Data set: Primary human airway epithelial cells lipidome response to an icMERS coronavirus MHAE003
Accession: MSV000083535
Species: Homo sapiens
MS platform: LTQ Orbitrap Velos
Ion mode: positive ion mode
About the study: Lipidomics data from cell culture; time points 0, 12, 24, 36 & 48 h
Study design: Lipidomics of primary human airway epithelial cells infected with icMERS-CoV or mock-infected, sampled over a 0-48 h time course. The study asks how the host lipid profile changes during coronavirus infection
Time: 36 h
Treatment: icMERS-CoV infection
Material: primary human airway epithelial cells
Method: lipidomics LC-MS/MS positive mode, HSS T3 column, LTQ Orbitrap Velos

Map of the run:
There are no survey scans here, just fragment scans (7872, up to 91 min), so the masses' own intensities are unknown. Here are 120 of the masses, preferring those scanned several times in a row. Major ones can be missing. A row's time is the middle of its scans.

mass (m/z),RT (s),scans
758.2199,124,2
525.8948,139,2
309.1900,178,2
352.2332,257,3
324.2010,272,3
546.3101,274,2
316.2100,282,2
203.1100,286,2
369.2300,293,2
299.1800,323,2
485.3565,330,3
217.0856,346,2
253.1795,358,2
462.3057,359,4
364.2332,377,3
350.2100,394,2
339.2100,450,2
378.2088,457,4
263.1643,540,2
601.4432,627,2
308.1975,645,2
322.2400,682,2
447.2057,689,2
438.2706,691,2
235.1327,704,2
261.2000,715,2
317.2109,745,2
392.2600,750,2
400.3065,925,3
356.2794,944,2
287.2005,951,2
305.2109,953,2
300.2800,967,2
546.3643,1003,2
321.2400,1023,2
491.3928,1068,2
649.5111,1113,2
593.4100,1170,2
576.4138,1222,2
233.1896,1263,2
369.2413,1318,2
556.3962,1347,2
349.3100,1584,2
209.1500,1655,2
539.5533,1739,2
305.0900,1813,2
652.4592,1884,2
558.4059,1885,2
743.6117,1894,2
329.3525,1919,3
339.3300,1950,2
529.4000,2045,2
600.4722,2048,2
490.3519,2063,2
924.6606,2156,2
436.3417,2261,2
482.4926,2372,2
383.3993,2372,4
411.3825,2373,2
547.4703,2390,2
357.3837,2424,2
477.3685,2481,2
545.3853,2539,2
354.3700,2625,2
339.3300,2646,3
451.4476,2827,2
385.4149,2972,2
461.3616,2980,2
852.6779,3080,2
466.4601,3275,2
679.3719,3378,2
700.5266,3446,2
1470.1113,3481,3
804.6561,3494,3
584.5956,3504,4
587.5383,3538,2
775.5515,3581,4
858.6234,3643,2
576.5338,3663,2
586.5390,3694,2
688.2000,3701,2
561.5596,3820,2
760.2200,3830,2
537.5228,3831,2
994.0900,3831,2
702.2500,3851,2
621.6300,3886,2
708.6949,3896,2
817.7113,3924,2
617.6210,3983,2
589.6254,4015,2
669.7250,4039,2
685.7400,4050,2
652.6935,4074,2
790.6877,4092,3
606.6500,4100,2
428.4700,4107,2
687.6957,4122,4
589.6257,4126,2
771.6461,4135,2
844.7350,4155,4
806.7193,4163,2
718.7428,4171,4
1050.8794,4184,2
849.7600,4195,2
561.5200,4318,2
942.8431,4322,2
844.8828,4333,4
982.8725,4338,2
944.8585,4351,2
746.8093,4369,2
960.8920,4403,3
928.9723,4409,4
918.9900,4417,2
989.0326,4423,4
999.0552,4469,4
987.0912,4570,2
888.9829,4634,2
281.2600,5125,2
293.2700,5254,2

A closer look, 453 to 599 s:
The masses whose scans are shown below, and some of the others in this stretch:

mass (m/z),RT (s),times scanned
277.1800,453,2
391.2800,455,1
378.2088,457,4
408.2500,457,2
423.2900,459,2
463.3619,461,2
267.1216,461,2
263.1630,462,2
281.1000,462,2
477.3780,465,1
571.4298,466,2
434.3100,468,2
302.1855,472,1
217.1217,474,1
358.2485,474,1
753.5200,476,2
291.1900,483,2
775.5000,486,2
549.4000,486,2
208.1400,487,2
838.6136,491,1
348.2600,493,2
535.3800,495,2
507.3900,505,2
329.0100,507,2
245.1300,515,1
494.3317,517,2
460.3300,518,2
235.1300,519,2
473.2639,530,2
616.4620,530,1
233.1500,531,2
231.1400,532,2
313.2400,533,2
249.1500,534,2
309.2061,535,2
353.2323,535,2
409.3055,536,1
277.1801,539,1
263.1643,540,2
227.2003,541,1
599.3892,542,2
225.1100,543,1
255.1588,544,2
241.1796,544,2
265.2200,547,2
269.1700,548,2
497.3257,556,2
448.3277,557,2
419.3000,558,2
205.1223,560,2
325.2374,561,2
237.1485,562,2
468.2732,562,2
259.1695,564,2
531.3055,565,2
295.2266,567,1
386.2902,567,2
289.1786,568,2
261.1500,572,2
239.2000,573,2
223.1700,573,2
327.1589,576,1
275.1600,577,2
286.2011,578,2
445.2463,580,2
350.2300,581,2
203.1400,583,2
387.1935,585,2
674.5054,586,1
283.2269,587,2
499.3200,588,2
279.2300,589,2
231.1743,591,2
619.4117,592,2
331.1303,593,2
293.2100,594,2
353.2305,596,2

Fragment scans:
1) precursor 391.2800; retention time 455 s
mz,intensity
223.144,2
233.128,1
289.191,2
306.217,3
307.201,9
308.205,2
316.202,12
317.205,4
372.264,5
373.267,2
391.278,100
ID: Not annotated.

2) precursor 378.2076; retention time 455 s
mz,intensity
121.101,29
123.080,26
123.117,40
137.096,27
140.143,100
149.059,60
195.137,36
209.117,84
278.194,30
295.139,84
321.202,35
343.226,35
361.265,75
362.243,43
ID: Fragments with one fitting formula: 140.143 C9H18N+, 123.117 C9H15+, 121.101 C9H13+. Candidate ion formulas, none certain: C21H32NO3S+, score 0.13.

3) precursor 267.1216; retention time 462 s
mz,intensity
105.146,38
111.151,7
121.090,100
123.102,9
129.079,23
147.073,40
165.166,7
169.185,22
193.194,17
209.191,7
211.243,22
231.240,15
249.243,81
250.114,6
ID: The ion is C14H19O5+. This scan alone may not settle the call. Some main peaks are unassigned, so the spectrum may be mixed.

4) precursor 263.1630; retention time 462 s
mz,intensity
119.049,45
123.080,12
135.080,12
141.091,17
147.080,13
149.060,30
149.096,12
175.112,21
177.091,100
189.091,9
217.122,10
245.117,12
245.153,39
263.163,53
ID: Likely formula C16H22O3 ([M+H]+, ion C16H23O3+).
Assigned peaks:
- 263.163 C16H23O3+ precursor
- 245.153 C16H21O2+ (loss of H2O)
- 217.122 C14H17O2+ (loss of C2H6O)
- 189.091 C12H13O2+ (loss of C4H10O)
- 177.091 C11H13O2+ (loss of C5H10O)
- 175.112 C12H15O+ (loss of C4H8O2)
- 149.096 C10H13O+
- 149.060 C9H9O2+
- 147.080 C10H11O+
- 141.091 C8H13O2+
- 135.080 C9H11O+
- 123.080 C8H11O+
- 119.049 C8H7O+

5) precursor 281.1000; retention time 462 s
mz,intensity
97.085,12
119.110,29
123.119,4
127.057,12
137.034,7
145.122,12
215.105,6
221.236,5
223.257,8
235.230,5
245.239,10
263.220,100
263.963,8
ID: The ion is C14H17O6+. This scan alone may not settle the call. Some main peaks are unassigned, so the spectrum may be mixed.

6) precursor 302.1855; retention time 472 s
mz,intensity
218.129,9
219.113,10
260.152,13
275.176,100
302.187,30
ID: The ion is C17H24N3O2+.
Assigned peaks:
- 302.187 C17H24N3O2+ precursor
- 275.176 C16H23N2O2+ (loss of HCN)
- 260.152 C15H20N2O2+•
- 219.113 C12H15N2O2+ (loss of C5H9N)
- 218.129 C12H16N3O+ (loss of C5H8O)

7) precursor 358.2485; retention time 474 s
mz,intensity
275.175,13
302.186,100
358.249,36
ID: Likely formula C21H31N3O2 ([M+H]+, ion C21H32N3O2+).
Assigned peaks:
- 358.249 C21H32N3O2+ precursor
- 302.186 C17H24N3O2+ (loss of C4H8)
- 275.175 C16H23N2O2+ (loss of C5H9N)

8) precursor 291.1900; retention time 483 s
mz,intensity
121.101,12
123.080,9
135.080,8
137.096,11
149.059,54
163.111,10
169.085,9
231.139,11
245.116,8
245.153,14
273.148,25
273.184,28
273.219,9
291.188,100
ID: Fragments with one fitting formula: 121.101 C9H13+.

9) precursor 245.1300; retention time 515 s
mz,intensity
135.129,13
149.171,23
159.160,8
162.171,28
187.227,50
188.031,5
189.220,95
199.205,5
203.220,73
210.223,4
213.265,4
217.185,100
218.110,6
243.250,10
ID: Unassigned.

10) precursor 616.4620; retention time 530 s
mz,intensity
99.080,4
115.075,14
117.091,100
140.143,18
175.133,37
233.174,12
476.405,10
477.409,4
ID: [M+NH4]+ of C30H62O11: PPG (10), CC(O)COC(C)COC(C)COC(C)COC(C)COC(C)COC(C)COC(C)COC(C)COC(C)CO, or an isomer much like it.
Possible structures for C30H62O11 [M+NH4]+ (probability):
- PPG (10), CC(O)COC(C)COC(C)COC(C)COC(C)COC(C)COC(C)COC(C)COC(C)COC(C)CO, p=46%
- CC(O)COC(C)COC(C)COC(C)COC(C)COCC(C)OCC(C)OCC(C)OCC(C)OCC(C)O, p=10%
- none of these, p=44%
Assigned peaks:
- 233.174 C12H25O4+
- 175.133 C9H19O3+
- 117.091 C6H13O2+
- 115.075 C6H11O2+
- 99.080 C6H11O+

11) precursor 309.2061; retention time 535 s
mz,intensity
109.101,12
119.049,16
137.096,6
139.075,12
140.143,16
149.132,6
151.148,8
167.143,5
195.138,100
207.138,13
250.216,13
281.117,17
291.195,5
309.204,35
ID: Tentative composition C18H29O4+. The call may need more than this one scan.
Assigned peaks:
- 309.204 C18H29O4+ precursor
- 291.195 C18H27O3+ (loss of H2O)
- 207.138 C13H19O2+
- 195.138 C12H19O2+
- 167.143 C11H19O+
- 151.148 C11H19+
- 149.132 C11H17+
- 139.075 C8H11O2+
- 137.096 C9H13O+
- 119.049 C8H7O+
- 109.101 C8H13+

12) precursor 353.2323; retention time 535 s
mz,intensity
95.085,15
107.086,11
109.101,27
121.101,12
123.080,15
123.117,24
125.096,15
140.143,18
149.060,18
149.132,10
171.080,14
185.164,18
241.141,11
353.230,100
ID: The ion is C20H33O5+.
Assigned peaks:
- 353.230 C20H33O5+ precursor
- 171.080 C12H11O+
- 149.132 C11H17+
- 149.060 C9H9O2+
- 125.096 C8H13O+
- 123.117 C9H15+
- 123.080 C8H11O+
- 121.101 C9H13+
- 109.101 C8H13+
- 107.086 C8H11+
- 95.085 C7H11+

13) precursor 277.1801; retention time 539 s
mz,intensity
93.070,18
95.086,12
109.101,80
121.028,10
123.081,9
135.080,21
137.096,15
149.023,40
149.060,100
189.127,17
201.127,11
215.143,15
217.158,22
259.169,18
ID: Likely formula C17H24O3 ([M+H]+, ion C17H25O3+).
Assigned peaks:
- 259.169 C17H23O2+ (loss of H2O)
- 217.158 C15H21O+ (loss of C2H4O2)
- 215.143 C15H19O+ (loss of C2H6O2)
- 201.127 C14H17O+ (loss of C3H8O2)
- 189.127 C13H17O+ (loss of C4H8O2)
- 149.060 C9H9O2+
- 149.023 C8H5O3+
- 137.096 C9H13O+
- 135.080 C9H11O+
- 123.081 C8H11O+
- 121.028 C7H5O2+
- 109.101 C8H13+
- 95.086 C7H11+
- 93.070 C7H9+

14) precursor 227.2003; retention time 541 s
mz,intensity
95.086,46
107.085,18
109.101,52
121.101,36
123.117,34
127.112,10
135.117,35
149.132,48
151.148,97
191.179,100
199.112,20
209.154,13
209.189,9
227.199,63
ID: The ion is C14H27O2+.
Assigned peaks:
- 227.199 C14H27O2+ precursor
- 209.189 C14H25O+ (loss of H2O)
- 191.179 C14H23+ (loss of 2 H2O)
- 151.148 C11H19+ (loss of C3H8O2)
- 149.132 C11H17+
- 127.112 C8H15O+
- 123.117 C9H15+
- 121.101 C9H13+
- 109.101 C8H13+
- 107.085 C8H11+
- 95.086 C7H11+

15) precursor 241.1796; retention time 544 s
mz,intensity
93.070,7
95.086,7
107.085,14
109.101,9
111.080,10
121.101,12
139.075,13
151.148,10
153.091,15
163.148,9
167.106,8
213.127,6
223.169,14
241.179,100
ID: The ion is C14H25O3+.
Assigned peaks:
- 241.179 C14H25O3+ precursor
- 223.169 C14H23O2+ (loss of H2O)
- 167.106 C10H15O2+ (loss of C4H10O)
- 163.148 C12H19+ (loss of C2H6O3)
- 153.091 C9H13O2+ (loss of C5H12O)
- 151.148 C11H19+ (loss of C3H6O3)
- 139.075 C8H11O2+
- 121.101 C9H13+
- 111.080 C7H11O+
- 109.101 C8H13+
- 107.085 C8H11+
- 95.086 C7H11+
- 93.070 C7H9+

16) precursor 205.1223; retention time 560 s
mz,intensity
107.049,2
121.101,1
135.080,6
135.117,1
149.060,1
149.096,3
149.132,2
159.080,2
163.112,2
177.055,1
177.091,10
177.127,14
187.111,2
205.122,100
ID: The ion is C13H17O2+.
Assigned peaks:
- 205.122 C13H17O2+ precursor
- 187.111 C13H15O+ (loss of H2O)
- 177.127 C12H17O+ (loss of CO)
- 177.091 C11H13O2+ (loss of C2H4)
- 163.112 C11H15O+ (loss of C2H2O)
- 159.080 C11H11O+ (loss of C2H6O)
- 149.132 C11H17+ (loss of C2O2)
- 149.096 C10H13O+ (loss of C3H4O)
- 149.060 C9H9O2+ (loss of C4H8)
- 135.117 C10H15+ (loss of C3H2O2)
- 135.080 C9H11O+ (loss of C4H6O)
- 121.101 C9H13+ (loss of C4H4O2)
- 107.049 C7H7O+ (loss of C6H10O)

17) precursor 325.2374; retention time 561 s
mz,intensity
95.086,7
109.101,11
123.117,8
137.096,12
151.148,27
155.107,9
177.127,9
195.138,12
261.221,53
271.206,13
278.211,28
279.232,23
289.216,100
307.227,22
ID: Likely formula C19H32O4 ([M+H]+, ion C19H33O4+).
Assigned peaks:
- 307.227 C19H31O3+ (loss of H2O)
- 289.216 C19H29O2+ (loss of 2 H2O)
- 279.232 C18H31O2+ (loss of CH2O2)
- 271.206 C19H27O+ (loss of 3 H2O)
- 261.221 C18H29O+ (loss of CH2O2 + H2O)
- 195.138 C12H19O2+
- 177.127 C12H17O+
- 155.107 C9H15O2+
- 151.148 C11H19+
- 137.096 C9H13O+
- 123.117 C9H15+
- 109.101 C8H13+
- 95.086 C7H11+

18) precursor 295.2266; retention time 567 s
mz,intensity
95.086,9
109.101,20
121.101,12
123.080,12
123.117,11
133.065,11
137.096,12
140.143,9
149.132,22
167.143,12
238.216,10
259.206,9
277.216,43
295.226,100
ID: The ion is C18H31O3+.
Assigned peaks:
- 295.226 C18H31O3+ precursor
- 277.216 C18H29O2+ (loss of H2O)
- 259.206 C18H27O+ (loss of 2 H2O)
- 167.143 C11H19O+
- 149.132 C11H17+
- 137.096 C9H13O+
- 133.065 C9H9O+
- 123.117 C9H15+
- 123.080 C8H11O+
- 121.101 C9H13+
- 109.101 C8H13+
- 95.086 C7H11+

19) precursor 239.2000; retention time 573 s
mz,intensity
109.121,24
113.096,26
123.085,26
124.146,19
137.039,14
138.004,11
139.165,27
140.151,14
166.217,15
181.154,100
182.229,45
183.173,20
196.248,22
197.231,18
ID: Tentative composition C15H27O2+. Some main peaks are unassigned, so the spectrum may be mixed.

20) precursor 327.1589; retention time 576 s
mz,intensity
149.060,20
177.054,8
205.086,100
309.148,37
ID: The ion is C20H23O4+.
Assigned peaks:
- 309.148 C20H21O3+ (loss of H2O)
- 205.086 C12H13O3+
- 177.054 C10H9O3+
- 149.060 C9H9O2+

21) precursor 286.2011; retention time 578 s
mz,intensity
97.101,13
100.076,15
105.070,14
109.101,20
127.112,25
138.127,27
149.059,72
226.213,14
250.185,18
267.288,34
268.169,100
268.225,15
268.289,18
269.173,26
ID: Fragments with one fitting formula: 138.127 C9H16N+, 109.101 C8H13+, 97.101 C7H13+.

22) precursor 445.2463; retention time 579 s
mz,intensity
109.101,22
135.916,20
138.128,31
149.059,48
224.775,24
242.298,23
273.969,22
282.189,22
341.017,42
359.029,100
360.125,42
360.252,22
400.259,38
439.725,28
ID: Reads as siloxane background ion. This scan alone may not settle the call.

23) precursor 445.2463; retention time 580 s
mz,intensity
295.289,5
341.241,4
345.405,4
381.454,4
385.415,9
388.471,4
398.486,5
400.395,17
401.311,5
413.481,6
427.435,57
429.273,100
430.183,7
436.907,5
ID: Reads as siloxane background ion. This scan alone may not settle the call.

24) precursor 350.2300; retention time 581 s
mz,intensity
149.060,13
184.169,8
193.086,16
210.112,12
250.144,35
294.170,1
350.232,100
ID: Likely formula C20H31NO4 ([M+H]+, ion C20H32NO4+).
Possible structures for C20H31NO4 [M+H]+ (probability):
- CC(=O)c1ccc(OCC(O)CN2C(C)(C)CC(O)CC2(C)C)cc1, p=15%
- CC(=O)c1ccccc1OCC(O)CN1C(C)(C)CC(O)CC1(C)C, p=5%
- none of these, p=80%
Assigned peaks:
- 350.232 C20H32NO4+ precursor
- 250.144 C14H20NO3+
- 210.112 C11H16NO3+
- 193.086 C11H13O3+
- 184.169 C11H22NO+
- 149.060 C9H9O2+

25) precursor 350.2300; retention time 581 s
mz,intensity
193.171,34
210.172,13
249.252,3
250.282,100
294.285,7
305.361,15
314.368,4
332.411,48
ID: Tentative composition C20H32NO4+. This scan alone may not settle the call. Some main peaks are unassigned, so the spectrum may be mixed.

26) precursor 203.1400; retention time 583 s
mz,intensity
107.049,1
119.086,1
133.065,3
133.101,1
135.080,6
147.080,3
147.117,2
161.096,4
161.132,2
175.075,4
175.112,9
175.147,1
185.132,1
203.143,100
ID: Likely formula C14H18O ([M+H]+, ion C14H19O+).
Assigned peaks:
- 203.143 C14H19O+ precursor
- 185.132 C14H17+ (loss of H2O)
- 175.147 C13H19+ (loss of CO)
- 175.112 C12H15O+ (loss of C2H4)
- 161.132 C12H17+ (loss of C2H2O)
- 161.096 C11H13O+ (loss of C3H6)
- 147.117 C11H15+ (loss of C3H4O)
- 147.080 C10H11O+ (loss of C4H8)
- 135.080 C9H11O+ (loss of C5H8)
- 133.101 C10H13+ (loss of C4H6O)
- 133.065 C9H9O+ (loss of C5H10)
- 119.086 C9H11+ (loss of C5H8O)
- 107.049 C7H7O+ (loss of C7H12)

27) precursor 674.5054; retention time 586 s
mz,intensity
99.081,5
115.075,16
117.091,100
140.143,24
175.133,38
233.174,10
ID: The ion is C33H72NO12+.
Assigned peaks:
- 233.174 C12H25O4+
- 175.133 C9H19O3+
- 117.091 C6H13O2+
- 115.075 C6H11O2+
- 99.081 C6H11O+

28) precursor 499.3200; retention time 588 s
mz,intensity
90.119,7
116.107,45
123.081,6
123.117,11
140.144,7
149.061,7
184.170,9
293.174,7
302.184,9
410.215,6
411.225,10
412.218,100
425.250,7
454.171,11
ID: Fragments with one fitting formula: 140.144 C9H18N+, 123.117 C9H15+, 123.081 C8H11O+.

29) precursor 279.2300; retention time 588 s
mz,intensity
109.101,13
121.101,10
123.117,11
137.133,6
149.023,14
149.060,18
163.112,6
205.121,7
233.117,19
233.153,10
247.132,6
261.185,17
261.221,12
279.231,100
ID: The ion is C18H31O2+.
Assigned peaks:
- 279.231 C18H31O2+ precursor
- 261.221 C18H29O+ (loss of H2O)
- 163.112 C11H15O+
- 137.133 C10H17+
- 123.117 C9H15+
- 121.101 C9H13+
- 109.101 C8H13+

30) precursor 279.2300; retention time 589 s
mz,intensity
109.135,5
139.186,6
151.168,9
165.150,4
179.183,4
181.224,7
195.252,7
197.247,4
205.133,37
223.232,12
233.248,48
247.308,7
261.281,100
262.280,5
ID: The ion is C18H31O2+. This scan alone may not settle the call. Some main peaks are unassigned, so the spectrum may be mixed.

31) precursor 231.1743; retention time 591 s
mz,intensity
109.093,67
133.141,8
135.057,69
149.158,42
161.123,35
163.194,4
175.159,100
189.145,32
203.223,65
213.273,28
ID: The ion is C16H23O+. This scan alone may not settle the call. Some main peaks are unassigned, so the spectrum may be mixed.

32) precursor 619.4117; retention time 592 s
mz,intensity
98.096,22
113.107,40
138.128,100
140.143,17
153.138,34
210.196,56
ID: Fragments with one fitting formula: 153.138 C9H17N2+, 140.143 C9H18N+, 138.128 C9H16N+, 113.107 C6H13N2+, 98.096 C6H12N+.

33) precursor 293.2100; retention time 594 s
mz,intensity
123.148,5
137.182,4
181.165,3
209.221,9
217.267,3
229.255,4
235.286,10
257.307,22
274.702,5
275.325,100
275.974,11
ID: The ion is C18H29O3+. This scan alone may not settle the call. Some main peaks are unassigned, so the spectrum may be mixed.

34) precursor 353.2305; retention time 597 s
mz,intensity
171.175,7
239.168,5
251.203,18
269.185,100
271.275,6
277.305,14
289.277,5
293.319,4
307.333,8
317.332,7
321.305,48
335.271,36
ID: Tentative composition C20H33O5+. Some main peaks are unassigned, so the spectrum may be mixed.

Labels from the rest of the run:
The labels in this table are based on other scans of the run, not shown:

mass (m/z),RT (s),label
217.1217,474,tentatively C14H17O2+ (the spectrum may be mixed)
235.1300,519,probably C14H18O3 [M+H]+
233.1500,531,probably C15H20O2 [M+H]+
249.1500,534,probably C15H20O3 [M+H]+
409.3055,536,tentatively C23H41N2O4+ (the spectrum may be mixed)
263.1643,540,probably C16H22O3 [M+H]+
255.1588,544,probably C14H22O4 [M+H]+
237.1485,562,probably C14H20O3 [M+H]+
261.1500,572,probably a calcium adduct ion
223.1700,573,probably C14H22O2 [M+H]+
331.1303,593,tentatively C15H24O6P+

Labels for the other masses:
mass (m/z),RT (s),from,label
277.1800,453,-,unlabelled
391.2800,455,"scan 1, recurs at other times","unlabelled (perhaps background, or a peak's tail)"
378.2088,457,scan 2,unlabelled
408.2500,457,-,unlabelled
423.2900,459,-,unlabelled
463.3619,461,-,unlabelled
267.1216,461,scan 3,probably C14H19O5+ (the spectrum may be mixed)
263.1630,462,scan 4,probably C16H22O3 [M+H]+
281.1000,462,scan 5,probably C14H17O6+ (the spectrum may be mixed)
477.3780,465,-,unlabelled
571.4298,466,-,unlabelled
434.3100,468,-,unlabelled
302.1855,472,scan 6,C17H24N3O2+
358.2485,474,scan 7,probably C21H31N3O2 [M+H]+
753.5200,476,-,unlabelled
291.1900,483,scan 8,unlabelled
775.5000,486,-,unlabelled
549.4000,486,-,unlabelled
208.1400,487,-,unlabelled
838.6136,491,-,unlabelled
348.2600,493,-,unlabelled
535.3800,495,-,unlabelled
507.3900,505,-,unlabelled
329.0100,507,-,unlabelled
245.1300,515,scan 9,unlabelled
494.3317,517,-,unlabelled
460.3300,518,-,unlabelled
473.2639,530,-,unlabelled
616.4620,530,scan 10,"PPG (10) or an isomer, C30H62O11 [M+NH4]+, usually a lab contaminant"
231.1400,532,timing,probably [M+H-H2O]+ of the molecule that gives 249.1500 (C15H20O3)
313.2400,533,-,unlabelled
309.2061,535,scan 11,tentatively C18H29O4+
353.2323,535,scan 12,C20H33O5+
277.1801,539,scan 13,probably C17H24O3 [M+H]+
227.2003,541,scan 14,C14H27O2+
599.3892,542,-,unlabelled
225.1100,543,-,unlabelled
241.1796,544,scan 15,C14H25O3+
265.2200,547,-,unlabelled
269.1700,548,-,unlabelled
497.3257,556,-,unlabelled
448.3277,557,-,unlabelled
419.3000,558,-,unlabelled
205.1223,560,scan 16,C13H17O2+
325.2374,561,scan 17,probably C19H32O4 [M+H]+
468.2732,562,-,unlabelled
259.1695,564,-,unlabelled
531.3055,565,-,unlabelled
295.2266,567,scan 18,C18H31O3+
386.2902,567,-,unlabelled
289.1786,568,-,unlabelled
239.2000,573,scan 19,tentatively C15H27O2+ (the spectrum may be mixed)
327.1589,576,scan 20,C20H23O4+
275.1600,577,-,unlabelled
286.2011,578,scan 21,unlabelled
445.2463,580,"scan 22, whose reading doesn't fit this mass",unlabelled
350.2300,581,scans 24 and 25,probably C20H31NO4 [M+H]+
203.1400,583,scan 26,probably C14H18O [M+H]+
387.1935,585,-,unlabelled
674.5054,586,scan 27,C33H72NO12+
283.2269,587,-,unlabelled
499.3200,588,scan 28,unlabelled
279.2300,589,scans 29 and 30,C18H31O2+
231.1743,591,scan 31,probably C16H23O+ (the spectrum may be mixed)
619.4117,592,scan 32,unlabelled
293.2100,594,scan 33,probably C18H29O3+ (the spectrum may be mixed)
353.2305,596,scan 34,tentatively C20H33O5+ (the spectrum may be mixed)

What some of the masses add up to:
- At 534 s, 2 masses probably come from one molecule, C15H20O3: 249.1500 [M+H]+ and 231.1400 [M+H-H2O]+.